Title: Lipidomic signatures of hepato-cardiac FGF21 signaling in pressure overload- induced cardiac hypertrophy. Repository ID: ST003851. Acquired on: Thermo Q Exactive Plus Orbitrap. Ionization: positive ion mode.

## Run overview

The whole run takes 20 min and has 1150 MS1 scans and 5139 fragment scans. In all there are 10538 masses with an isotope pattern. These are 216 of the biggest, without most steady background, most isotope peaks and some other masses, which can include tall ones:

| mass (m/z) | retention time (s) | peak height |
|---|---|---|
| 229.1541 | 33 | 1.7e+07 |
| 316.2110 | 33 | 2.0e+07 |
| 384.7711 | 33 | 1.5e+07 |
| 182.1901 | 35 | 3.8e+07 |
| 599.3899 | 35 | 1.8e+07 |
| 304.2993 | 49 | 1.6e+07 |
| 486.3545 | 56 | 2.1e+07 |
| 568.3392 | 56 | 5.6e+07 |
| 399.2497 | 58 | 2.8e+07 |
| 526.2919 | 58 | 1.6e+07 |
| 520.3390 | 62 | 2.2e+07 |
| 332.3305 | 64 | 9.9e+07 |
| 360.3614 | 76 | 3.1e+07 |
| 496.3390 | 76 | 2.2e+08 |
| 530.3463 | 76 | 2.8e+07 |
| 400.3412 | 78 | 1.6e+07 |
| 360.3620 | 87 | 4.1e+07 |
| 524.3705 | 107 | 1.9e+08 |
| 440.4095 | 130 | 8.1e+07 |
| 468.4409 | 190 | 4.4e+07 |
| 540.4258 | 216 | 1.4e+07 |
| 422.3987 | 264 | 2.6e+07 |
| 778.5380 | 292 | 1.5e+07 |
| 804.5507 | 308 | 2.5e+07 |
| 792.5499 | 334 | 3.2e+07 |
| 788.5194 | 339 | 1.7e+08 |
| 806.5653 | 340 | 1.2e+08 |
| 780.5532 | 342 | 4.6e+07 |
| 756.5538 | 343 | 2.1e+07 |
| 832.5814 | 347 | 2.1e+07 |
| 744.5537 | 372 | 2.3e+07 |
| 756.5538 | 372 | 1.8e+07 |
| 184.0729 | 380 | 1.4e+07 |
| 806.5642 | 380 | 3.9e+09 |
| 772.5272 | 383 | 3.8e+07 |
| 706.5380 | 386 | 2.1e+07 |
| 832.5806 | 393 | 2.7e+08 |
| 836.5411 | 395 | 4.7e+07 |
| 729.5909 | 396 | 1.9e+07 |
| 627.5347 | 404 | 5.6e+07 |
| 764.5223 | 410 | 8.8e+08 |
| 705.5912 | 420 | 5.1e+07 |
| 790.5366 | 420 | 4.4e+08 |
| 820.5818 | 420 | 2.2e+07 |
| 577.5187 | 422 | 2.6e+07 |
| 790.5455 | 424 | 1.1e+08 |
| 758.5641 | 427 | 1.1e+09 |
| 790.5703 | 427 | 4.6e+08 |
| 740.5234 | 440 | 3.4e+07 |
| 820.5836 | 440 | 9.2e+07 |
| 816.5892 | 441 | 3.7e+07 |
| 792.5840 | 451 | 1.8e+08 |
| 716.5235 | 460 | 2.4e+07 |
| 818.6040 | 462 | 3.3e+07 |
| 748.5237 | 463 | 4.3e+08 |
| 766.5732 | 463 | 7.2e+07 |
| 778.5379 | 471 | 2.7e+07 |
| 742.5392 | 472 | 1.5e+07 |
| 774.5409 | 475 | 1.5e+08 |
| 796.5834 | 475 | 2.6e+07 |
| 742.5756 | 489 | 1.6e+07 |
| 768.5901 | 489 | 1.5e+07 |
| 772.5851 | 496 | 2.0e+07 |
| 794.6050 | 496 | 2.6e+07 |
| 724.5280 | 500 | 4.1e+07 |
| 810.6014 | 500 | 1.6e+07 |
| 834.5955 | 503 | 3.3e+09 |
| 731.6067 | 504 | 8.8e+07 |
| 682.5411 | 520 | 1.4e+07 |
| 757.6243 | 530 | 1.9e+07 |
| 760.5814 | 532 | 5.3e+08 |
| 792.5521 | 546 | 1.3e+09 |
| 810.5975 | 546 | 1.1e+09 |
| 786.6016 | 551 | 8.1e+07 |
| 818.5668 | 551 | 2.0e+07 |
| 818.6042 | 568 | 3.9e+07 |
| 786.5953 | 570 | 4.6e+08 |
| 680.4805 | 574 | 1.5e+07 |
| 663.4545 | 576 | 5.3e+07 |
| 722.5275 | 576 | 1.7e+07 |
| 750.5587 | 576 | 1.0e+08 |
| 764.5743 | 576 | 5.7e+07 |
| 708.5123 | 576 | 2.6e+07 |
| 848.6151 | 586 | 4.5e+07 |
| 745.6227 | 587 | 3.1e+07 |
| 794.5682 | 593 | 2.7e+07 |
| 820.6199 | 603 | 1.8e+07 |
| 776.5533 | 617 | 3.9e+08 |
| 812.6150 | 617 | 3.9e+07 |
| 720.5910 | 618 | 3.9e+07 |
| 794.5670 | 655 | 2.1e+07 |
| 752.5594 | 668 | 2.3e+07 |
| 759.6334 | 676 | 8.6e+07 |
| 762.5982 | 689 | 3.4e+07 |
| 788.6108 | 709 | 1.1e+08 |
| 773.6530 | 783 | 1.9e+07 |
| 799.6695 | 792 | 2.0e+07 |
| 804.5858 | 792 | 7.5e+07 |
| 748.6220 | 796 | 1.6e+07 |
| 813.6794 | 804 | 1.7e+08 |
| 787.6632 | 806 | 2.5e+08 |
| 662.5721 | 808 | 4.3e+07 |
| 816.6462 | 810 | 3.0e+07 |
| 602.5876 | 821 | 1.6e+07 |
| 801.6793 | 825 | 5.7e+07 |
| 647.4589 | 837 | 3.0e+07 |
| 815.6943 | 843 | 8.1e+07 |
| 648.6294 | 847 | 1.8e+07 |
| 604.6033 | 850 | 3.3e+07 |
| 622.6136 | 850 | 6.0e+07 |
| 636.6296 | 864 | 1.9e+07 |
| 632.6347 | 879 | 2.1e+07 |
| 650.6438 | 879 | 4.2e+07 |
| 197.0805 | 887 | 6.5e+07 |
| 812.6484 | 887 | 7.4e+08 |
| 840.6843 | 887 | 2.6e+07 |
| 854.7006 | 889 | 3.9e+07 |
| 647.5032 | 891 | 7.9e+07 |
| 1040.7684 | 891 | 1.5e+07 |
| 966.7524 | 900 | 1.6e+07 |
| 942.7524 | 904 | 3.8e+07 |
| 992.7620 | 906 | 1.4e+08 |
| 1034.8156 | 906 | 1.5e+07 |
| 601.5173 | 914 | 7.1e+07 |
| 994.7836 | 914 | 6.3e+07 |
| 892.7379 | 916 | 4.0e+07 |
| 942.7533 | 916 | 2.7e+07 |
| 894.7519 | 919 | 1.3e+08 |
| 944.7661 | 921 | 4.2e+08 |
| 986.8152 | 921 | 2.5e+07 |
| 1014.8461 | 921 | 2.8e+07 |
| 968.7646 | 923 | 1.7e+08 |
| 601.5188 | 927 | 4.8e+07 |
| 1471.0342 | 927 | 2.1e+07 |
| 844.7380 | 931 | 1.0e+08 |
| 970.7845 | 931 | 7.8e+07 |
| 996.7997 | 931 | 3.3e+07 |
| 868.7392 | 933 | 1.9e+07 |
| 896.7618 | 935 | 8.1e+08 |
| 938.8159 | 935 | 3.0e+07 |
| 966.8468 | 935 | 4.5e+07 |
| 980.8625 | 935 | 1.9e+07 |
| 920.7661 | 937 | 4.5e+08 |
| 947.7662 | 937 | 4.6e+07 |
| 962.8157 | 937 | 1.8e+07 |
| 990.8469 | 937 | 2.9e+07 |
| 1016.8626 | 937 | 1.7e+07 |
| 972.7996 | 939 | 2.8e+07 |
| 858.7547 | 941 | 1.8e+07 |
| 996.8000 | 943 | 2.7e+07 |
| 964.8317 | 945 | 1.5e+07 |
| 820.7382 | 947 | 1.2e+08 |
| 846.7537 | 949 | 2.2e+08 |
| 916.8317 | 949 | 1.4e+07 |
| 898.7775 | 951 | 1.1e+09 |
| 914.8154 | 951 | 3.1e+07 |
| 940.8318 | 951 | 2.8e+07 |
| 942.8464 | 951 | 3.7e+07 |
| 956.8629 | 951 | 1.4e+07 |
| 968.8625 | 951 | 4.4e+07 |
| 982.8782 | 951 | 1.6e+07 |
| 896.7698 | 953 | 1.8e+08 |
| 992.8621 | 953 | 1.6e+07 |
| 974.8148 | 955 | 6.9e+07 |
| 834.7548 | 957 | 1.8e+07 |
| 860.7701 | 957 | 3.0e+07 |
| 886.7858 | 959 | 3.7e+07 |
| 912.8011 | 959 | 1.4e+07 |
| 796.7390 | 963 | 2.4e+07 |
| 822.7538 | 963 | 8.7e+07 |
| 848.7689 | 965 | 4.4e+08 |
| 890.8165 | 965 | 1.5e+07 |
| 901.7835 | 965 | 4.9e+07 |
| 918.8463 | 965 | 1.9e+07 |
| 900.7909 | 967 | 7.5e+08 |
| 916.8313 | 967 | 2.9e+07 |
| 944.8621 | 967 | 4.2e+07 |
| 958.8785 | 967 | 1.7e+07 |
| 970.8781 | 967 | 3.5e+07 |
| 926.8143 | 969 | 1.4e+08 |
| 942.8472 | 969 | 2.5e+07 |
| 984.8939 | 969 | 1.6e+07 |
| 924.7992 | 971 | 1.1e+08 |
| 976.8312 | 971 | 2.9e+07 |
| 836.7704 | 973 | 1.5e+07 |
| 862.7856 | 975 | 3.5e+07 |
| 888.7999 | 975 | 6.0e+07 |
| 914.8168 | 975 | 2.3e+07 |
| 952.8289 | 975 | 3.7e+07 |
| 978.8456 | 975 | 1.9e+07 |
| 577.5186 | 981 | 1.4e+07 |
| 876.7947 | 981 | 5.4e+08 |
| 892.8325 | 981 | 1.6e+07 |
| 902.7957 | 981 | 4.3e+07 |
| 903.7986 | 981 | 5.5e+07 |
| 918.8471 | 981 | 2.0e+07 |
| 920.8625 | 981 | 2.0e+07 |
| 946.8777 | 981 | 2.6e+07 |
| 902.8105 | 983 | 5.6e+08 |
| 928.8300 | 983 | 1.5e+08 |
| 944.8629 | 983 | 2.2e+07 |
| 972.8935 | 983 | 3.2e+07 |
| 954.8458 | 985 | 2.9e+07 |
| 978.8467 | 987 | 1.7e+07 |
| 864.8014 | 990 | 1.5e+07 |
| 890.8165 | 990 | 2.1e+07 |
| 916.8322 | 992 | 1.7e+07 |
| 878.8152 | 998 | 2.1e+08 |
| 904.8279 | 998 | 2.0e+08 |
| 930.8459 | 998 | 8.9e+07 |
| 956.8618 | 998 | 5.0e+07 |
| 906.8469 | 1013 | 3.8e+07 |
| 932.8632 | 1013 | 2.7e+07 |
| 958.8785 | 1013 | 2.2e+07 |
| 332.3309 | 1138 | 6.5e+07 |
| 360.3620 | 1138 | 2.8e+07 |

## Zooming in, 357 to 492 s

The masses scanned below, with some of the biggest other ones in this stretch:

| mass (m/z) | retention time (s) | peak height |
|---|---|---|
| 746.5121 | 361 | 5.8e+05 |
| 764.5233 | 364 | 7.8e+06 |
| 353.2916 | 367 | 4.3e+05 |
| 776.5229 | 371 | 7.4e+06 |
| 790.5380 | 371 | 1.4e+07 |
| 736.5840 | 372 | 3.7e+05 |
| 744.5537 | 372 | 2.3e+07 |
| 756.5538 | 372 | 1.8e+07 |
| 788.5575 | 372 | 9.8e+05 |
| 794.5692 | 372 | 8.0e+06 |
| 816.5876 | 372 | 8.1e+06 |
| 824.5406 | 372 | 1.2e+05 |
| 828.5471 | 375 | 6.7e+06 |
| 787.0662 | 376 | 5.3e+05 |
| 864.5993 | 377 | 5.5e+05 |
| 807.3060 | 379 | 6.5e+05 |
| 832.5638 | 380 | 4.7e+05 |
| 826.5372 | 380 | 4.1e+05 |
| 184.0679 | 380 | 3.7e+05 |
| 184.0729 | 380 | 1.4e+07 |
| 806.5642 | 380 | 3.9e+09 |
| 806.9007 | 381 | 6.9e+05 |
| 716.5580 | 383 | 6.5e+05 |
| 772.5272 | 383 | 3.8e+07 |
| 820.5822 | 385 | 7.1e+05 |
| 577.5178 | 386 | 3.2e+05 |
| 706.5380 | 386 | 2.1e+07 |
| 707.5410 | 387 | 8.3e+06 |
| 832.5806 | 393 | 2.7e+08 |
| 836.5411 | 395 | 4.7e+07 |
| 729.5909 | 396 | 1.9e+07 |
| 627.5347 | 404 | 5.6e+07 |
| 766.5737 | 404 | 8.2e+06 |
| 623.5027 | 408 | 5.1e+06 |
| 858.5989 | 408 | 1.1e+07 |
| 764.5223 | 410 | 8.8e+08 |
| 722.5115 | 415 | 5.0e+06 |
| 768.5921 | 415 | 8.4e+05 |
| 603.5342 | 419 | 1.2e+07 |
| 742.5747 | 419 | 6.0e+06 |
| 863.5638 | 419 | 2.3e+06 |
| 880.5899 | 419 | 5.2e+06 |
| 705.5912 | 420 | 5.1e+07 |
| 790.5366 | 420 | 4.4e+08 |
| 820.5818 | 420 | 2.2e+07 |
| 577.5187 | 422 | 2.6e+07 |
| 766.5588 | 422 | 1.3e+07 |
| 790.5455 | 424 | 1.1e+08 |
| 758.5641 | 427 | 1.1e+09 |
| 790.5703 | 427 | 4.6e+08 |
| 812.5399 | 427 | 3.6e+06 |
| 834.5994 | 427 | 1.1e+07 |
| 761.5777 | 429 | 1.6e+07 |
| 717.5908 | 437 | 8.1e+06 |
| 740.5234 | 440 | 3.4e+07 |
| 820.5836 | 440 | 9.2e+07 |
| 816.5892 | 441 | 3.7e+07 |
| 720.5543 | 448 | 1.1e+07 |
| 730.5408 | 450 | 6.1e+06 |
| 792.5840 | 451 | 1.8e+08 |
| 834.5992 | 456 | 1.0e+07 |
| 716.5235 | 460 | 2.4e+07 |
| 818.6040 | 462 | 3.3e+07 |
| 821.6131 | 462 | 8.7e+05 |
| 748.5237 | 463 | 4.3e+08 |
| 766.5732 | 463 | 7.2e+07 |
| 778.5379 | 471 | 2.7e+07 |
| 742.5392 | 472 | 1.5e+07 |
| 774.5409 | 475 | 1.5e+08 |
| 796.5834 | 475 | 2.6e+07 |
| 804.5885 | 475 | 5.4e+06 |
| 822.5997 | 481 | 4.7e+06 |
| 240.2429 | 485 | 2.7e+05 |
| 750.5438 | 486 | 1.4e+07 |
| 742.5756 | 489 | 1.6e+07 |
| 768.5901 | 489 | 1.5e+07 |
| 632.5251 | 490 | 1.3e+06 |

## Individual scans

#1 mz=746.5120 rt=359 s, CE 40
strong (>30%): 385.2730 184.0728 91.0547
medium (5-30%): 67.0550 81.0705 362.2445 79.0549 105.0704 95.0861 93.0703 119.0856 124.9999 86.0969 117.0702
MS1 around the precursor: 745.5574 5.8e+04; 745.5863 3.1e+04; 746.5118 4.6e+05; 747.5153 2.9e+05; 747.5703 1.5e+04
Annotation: C43H73NO7P+; most likely C43H72NO7P as [M+H]+. No structure assigned. Class: Glycerophospholipids.
Peaks: 67.0550: C5H7+; 79.0549: C6H7+; 81.0705: C6H9+; 86.0969: C5H12N+; 91.0547: C7H7+; 93.0703: C7H9+; 95.0861: C7H11+; 105.0704: C8H9+; 117.0702: C9H9+; 119.0856: C9H11+; 124.9999: C2H6O4P+; 362.2445: C18H37NO4P+

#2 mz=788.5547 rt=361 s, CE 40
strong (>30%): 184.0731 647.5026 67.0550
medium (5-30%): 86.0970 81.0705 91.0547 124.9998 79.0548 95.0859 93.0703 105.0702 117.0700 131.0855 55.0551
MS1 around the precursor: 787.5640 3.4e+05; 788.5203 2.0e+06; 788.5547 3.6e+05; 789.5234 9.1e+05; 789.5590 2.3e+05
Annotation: Ion formula probably C46H79NO7P+. The spectrum may be mixed.
Peaks: 55.0551: C4H7+; 67.0550: C5H7+; 79.0548: C6H7+; 81.0705: C6H9+; 86.0970: C5H12N+; 91.0547: C7H7+; 93.0703: C7H9+; 95.0859: C7H11+; 105.0702: C8H9+; 117.0700: C9H9+; 124.9998: C2H6O4P+; 131.0855: C10H11+; 184.0731: C5H15NO4P+

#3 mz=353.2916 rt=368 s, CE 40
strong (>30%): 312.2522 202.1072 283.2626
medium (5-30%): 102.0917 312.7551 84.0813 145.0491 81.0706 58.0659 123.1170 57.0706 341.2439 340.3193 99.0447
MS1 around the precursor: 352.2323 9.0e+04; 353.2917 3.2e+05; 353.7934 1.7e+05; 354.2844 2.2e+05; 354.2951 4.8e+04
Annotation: Fragments with one fitting formula: 123.1170 C9H15+, 99.0447 C5H7O2+, 84.0813 C5H10N+, 81.0706 C6H9+, 58.0659 C3H8N+, 57.0706 C4H9+. Often a marker: 84.0813 (lysine or pipecolate immonium); isomers are possible. Formula: undetermined. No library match.

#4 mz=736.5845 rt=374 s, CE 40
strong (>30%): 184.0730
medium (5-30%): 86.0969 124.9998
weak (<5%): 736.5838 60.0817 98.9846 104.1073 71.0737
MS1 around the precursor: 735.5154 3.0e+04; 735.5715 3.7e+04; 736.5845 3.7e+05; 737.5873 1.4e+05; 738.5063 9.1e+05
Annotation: Tentatively the lipid PC O-32:0;O (C40H82NO8P, [M+H]+).
Peaks: 60.0817: C3H10N+; 86.0969: C5H12N+; 124.9998: C2H6O4P+; 184.0730: C5H15NO4P+; 736.5838: precursor

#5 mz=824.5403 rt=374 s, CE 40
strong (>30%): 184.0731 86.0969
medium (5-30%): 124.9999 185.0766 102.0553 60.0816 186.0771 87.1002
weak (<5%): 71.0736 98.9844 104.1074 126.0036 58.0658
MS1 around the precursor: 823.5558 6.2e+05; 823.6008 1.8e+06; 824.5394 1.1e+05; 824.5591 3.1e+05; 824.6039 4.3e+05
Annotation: Ion formula probably C45H79NO10P+. The spectrum may be mixed.
Peaks: 60.0816: C3H10N+; 86.0969: C5H12N+; 98.9844: H4O4P+; 102.0553: C4H8NO2+; 124.9999: C2H6O4P+; 184.0731: C5H15NO4P+

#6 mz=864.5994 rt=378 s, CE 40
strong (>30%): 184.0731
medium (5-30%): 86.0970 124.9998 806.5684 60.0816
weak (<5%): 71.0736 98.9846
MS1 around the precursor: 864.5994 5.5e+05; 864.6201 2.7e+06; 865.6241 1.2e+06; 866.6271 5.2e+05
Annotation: Fragments with one fitting formula: 86.0970 C5H12N+, 60.0816 C3H10N+. Formula: undetermined. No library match. The spectrum may be mixed.

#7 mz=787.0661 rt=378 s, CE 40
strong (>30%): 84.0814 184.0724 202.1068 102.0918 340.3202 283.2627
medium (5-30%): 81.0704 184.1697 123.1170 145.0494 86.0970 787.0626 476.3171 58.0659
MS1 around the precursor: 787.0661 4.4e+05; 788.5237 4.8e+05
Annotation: Fragments with one fitting formula: 123.1170 C9H15+, 102.0918 C5H12NO+, 86.0970 C5H12N+, 84.0814 C5H10N+, 81.0704 C6H9+, 58.0659 C3H8N+. Often a marker: 84.0814 (lysine or pipecolate immonium); isomers are possible. Formula: undetermined. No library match.

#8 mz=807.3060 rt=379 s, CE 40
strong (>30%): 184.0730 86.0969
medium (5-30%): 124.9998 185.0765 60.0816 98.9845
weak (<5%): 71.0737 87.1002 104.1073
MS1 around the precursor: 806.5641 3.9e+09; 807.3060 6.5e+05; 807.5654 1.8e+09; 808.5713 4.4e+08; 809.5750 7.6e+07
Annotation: Fragments with one fitting formula: 86.0969 C5H12N+, 60.0816 C3H10N+. Formula: undetermined. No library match. The spectrum may be mixed.

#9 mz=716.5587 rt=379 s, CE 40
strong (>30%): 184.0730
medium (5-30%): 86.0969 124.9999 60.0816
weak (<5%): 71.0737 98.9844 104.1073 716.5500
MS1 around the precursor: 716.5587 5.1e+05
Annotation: ether phosphatidylcholine; PC O-32:2; C40H78NO7P; [M+H]+. Sum composition; the individual chains are not resolved.
Peaks: 60.0816: C3H10N+; 86.0969: C5H12N+; 124.9999: C2H6O4P+; 184.0730: C5H15NO4P+

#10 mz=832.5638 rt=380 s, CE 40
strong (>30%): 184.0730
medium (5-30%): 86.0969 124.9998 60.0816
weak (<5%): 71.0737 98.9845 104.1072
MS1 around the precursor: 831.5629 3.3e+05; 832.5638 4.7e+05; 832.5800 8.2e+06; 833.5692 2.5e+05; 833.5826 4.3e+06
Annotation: Ion formula probably C44H83NO11P+. Class: Glycerophospholipids. The spectrum may be mixed.
Peaks: 60.0816: C3H10N+; 86.0969: C5H12N+; 124.9998: C2H6O4P+; 184.0730: C5H15NO4P+

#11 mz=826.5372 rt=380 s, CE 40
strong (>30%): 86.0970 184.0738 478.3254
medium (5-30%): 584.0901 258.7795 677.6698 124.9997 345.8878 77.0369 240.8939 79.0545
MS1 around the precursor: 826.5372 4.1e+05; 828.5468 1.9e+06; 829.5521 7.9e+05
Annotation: Level 3: PC 40:10 | C48H76NO8P | [M+H]+.
Peaks: 79.0545: C6H7+; 86.0970: C5H12N+; 124.9997: C2H6O4P+; 184.0738: C5H15NO4P+

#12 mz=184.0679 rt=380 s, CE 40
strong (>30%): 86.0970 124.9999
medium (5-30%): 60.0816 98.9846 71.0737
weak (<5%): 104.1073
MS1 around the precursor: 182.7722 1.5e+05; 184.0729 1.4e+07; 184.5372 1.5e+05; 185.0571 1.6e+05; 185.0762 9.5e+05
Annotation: Formula: undetermined. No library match. The spectrum may be mixed.

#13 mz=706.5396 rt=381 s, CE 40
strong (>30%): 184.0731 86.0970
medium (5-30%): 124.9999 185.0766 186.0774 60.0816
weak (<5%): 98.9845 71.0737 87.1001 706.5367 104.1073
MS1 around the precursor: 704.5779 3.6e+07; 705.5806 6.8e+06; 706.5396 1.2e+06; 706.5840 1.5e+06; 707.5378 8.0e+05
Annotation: C38H77NO8P+; most likely C38H76NO8P as [M+H]+. No structure assigned. Class: Glycerophospholipids.
Peaks: 60.0816: C3H10N+; 86.0970: C5H12N+; 98.9845: H4O4P+; 124.9999: C2H6O4P+; 184.0731: C5H15NO4P+; 706.5367: precursor

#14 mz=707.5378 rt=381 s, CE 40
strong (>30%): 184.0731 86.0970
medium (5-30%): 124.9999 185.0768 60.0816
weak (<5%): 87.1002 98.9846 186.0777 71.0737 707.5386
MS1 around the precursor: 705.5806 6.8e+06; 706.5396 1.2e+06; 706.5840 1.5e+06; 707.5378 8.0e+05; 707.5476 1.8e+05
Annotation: Tentatively the lipid PC 30:0 (C38H76NO8P, [M+H]+). What was isolated is the M+1 isotope of that ion.

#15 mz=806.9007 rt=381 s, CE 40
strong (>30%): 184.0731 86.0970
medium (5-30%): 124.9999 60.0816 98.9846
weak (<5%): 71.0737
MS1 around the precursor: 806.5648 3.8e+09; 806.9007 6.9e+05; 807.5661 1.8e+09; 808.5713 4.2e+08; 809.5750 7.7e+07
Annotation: Fragments with one fitting formula: 86.0970 C5H12N+, 60.0816 C3H10N+. Formula: undetermined. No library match. The spectrum may be mixed.

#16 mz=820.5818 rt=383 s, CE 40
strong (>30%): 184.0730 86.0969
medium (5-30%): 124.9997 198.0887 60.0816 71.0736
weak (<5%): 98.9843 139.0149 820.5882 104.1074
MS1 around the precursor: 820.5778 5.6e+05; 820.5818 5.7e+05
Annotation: Composition C47H83NO8P+; not identified further. Class: Glycerophospholipids.
Peaks: 60.0816: C3H10N+; 86.0969: C5H12N+; 98.9843: H4O4P+; 124.9997: C2H6O4P+; 184.0730: C5H15NO4P+; 198.0887: C6H17NO4P+; 820.5882: precursor

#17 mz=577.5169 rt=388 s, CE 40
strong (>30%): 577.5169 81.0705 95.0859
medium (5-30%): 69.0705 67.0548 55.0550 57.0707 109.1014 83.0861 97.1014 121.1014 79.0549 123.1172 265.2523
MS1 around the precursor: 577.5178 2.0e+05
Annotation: Composition C37H69O4+; not identified further. Class: Glycerolipids.
Peaks: 55.0550: C4H7+; 57.0707: C4H9+; 67.0548: C5H7+; 69.0705: C5H9+; 79.0549: C6H7+; 81.0705: C6H9+; 83.0861: C6H11+; 95.0859: C7H11+; 97.1014: C7H13+; 109.1014: C8H13+; 121.1014: C9H13+; 123.1172: C9H15+; 265.2523: C18H33O+; 577.5169: precursor

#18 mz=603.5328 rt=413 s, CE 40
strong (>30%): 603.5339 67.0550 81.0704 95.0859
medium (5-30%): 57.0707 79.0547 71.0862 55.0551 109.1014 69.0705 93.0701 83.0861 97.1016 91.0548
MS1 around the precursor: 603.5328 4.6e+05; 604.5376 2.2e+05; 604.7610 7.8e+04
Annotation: Composition C39H71O4+; not identified further. Class: Glycerolipids.
Peaks: 55.0551: C4H7+; 57.0707: C4H9+; 67.0550: C5H7+; 69.0705: C5H9+; 71.0862: C5H11+; 79.0547: C6H7+; 81.0704: C6H9+; 83.0861: C6H11+; 91.0548: C7H7+; 93.0701: C7H9+; 95.0859: C7H11+; 97.1016: C7H13+; 109.1014: C8H13+; 603.5339: precursor

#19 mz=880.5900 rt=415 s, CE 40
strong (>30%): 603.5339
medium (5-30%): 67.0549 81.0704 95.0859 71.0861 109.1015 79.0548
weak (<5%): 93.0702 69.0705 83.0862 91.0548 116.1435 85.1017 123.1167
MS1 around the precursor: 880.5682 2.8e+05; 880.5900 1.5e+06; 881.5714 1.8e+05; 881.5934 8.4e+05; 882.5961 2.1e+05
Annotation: Level 3: PI 36:2 | C45H83O13P | [M+NH4]+.
Peaks: 67.0549: C5H7+; 69.0705: C5H9+; 71.0861: C5H11+; 79.0548: C6H7+; 81.0704: C6H9+; 83.0862: C6H11+; 93.0702: C7H9+; 95.0859: C7H11+; 109.1015: C8H13+; 603.5339: C39H71O4+

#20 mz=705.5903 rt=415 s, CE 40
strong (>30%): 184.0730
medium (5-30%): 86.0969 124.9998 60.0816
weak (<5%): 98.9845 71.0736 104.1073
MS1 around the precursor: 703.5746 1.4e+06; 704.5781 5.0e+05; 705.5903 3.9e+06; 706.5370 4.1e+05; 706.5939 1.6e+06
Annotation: Fragments are those of a sphingomyelin. Mass fits SM 34:0;O2, C39H81N2O6P, as [M+H]+.
Peaks: 60.0816: C3H10N+; 86.0969: C5H12N+; 124.9998: C2H6O4P+; 184.0730: C5H15NO4P+

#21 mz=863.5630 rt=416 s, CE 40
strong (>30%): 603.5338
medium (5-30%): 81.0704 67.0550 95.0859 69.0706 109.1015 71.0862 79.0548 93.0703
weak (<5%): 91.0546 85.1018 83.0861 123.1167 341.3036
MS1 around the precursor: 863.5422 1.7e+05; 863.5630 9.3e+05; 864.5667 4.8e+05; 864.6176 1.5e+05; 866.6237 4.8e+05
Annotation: Appears at about the same time as scan 19, and the two masses fit one molecule, C45H83O13P, as [M+NH4]+ there and [M+H]+ here. So this ion is probably C45H84O13P+.
Peaks: 67.0550: C5H7+; 69.0706: C5H9+; 71.0862: C5H11+; 79.0548: C6H7+; 81.0704: C6H9+; 85.1018: C6H13+; 91.0546: C7H7+; 93.0703: C7H9+; 95.0859: C7H11+; 109.1015: C8H13+; 603.5338: C39H71O4+

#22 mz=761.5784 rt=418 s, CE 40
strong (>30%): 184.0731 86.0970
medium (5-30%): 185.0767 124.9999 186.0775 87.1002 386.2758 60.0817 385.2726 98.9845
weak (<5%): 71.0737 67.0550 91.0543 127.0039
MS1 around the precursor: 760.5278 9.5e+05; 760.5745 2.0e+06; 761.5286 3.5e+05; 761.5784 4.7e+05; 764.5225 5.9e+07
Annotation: Composition C41H82N2O8P+; not identified further. Another ion of the same compound would help confirm this.
Peaks: 60.0817: C3H10N+; 67.0550: C5H7+; 86.0970: C5H12N+; 91.0543: C7H7+; 98.9845: H4O4P+; 124.9999: C2H6O4P+; 184.0731: C5H15NO4P+

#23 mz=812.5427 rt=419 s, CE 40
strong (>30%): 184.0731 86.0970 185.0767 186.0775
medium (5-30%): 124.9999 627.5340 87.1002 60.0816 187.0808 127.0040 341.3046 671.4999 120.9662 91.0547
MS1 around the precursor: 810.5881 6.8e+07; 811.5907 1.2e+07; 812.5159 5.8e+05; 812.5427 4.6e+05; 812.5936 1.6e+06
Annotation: Composition C44H79NO10P+; not identified further. Class: Glycerophospholipids.
Peaks: 60.0816: C3H10N+; 86.0970: C5H12N+; 91.0547: C7H7+; 124.9999: C2H6O4P+; 184.0731: C5H15NO4P+; 186.0775: C8H12NO4+; 341.3046: C21H41O3+; 627.5340: C41H71O4+ loss of C3H8NO6P

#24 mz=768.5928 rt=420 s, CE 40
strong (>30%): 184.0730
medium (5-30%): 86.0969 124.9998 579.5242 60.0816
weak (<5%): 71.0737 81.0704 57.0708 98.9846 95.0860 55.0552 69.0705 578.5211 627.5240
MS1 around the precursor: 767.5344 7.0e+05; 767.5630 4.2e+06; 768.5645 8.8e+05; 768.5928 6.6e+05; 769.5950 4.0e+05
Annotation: Composition C44H83NO7P+; not identified further. Class: Glycerophospholipids.
Peaks: 60.0816: C3H10N+; 86.0969: C5H12N+; 124.9998: C2H6O4P+; 184.0730: C5H15NO4P+

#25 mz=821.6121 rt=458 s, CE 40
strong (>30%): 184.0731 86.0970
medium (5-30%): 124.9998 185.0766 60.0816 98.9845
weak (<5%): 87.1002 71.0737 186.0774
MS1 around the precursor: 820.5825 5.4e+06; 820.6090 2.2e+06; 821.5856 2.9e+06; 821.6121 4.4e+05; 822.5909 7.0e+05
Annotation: Ion formula probably C47H86N2O7P+. Another ion of the same compound would help confirm this. The spectrum may be mixed.
Peaks: 60.0816: C3H10N+; 86.0970: C5H12N+; 98.9845: H4O4P+; 124.9998: C2H6O4P+; 184.0731: C5H15NO4P+

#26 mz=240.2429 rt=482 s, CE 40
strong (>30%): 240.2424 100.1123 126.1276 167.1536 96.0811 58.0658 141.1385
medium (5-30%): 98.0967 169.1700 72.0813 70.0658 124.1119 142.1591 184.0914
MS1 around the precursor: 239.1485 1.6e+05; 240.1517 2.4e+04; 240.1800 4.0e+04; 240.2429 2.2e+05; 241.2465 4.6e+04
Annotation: Fragments with one fitting formula: 169.1700 C10H21N2+, 142.1591 C9H20N+, 141.1385 C8H17N2+, 126.1276 C8H16N+, 124.1119 C8H14N+, 100.1123 C6H14N+, 98.0967 C6H12N+, 96.0811 C6H10N+, 72.0813 C4H10N+, 70.0658 C4H8N+, 58.0658 C3H8N+. Often a marker: 70.0658 (proline immonium); isomers are possible. Formula: undetermined. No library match.

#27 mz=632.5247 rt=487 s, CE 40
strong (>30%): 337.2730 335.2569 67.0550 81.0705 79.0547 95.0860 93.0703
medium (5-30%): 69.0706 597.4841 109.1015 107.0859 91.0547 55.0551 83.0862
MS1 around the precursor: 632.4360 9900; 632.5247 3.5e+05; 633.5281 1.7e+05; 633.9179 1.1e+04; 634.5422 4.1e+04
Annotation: Ion formula probably C39H70NO5+.
Peaks: 55.0551: C4H7+; 67.0550: C5H7+; 69.0706: C5H9+; 79.0547: C6H7+; 81.0705: C6H9+; 83.0862: C6H11+; 91.0547: C7H7+; 93.0703: C7H9+; 95.0860: C7H11+; 107.0859: C8H11+; 109.1015: C8H13+; 337.2730: C21H37O3+

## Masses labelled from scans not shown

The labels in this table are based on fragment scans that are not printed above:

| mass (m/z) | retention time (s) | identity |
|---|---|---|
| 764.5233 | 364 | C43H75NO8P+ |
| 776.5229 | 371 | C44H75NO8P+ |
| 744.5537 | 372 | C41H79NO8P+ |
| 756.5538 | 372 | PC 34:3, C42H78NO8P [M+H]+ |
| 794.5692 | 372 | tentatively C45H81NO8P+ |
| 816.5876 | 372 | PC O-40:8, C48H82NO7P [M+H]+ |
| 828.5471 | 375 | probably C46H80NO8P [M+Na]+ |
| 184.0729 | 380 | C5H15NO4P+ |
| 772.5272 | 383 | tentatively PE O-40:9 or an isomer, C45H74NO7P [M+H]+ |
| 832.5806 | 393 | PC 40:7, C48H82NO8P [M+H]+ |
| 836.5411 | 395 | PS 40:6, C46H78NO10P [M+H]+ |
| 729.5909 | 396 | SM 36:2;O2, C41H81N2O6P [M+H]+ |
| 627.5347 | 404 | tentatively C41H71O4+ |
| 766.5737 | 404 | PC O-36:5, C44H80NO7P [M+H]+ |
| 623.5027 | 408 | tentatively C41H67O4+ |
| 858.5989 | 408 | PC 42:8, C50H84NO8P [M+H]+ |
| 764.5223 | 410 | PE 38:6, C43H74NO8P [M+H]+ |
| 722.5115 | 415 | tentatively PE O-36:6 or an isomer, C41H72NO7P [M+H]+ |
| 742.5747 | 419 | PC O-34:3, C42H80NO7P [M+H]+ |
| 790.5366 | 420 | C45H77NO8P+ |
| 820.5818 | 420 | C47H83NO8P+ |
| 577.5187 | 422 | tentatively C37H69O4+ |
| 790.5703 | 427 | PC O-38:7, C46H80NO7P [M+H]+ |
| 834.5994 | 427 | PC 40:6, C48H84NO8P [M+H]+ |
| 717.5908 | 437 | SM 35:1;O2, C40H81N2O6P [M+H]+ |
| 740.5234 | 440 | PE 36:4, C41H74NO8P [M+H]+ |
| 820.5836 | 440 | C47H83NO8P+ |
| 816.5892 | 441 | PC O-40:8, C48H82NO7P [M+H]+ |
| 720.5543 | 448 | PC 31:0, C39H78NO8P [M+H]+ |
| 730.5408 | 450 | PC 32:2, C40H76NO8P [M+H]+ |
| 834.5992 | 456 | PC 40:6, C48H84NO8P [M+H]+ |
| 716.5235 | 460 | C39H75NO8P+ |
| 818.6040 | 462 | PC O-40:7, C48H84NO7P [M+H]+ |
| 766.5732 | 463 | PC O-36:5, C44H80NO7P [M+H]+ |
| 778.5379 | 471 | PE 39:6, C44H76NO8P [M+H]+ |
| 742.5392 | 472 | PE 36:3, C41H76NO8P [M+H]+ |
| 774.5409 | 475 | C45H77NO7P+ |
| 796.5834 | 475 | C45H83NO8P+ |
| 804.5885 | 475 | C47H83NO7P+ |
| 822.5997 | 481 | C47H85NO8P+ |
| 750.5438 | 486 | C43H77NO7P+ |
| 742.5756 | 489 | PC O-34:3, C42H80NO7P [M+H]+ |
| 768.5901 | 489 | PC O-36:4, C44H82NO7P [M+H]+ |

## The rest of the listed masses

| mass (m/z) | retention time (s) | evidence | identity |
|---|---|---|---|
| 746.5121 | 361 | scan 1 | probably C43H72NO7P [M+H]+ |
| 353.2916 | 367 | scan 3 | not assigned |
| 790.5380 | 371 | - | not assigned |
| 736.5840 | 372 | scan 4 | tentatively PC O-32:0;O, C40H82NO8P [M+H]+ |
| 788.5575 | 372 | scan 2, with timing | probably [M+H-H2O]+ of the molecule that gives 828.5471 (C46H80NO8P) |
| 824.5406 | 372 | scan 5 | tentatively C45H79NO10P+ (the spectrum may be mixed) |
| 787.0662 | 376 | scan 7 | not assigned |
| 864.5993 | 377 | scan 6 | not assigned |
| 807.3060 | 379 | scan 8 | not assigned |
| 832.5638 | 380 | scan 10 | tentatively C44H83NO11P+ (the spectrum may be mixed) |
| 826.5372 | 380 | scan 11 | PC 40:10, C48H76NO8P [M+H]+ |
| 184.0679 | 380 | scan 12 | not assigned |
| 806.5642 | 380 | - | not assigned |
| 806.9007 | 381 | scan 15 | not assigned |
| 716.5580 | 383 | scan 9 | PC O-32:2, C40H78NO7P [M+H]+ |
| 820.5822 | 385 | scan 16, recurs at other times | C47H83NO8P+ (perhaps background, or a peak's tail) |
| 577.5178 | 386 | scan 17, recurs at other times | C37H69O4+ (perhaps background, or a peak's tail) |
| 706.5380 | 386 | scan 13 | probably C38H76NO8P [M+H]+ |
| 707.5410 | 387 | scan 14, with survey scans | probably an isotope peak of 706.5380 |
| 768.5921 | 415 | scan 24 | C44H83NO7P+ |
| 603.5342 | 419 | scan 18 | C39H71O4+ |
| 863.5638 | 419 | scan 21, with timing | probably [M+H]+ of the molecule that gives 880.5899 (PI 36:2) |
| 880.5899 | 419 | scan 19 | PI 36:2, C45H83O13P [M+NH4]+ |
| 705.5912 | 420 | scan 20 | SM 34:0;O2, C39H81N2O6P [M+H]+ |
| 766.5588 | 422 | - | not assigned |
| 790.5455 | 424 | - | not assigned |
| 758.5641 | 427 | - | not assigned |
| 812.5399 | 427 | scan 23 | C44H79NO10P+ |
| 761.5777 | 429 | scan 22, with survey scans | probably an isotope peak of 758.5641, and not the ion that its scan alone suggests |
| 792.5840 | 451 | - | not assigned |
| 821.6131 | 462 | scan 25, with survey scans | probably an isotope peak of 818.6040, and not the ion that its scan alone suggests |
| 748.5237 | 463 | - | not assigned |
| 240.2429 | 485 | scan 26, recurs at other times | not assigned (perhaps background, or a peak's tail) |
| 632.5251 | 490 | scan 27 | tentatively C39H70NO5+ |

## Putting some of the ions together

- At 375 s, 2 masses probably come from one molecule, C46H80NO8P: 828.5471 [M+Na]+ and 788.5575 [M+H-H2O]+.
- At 419 s, 2 masses probably come from one molecule, PI 36:2 (C45H83O13P): 880.5899 [M+NH4]+ and 863.5638 [M+H]+.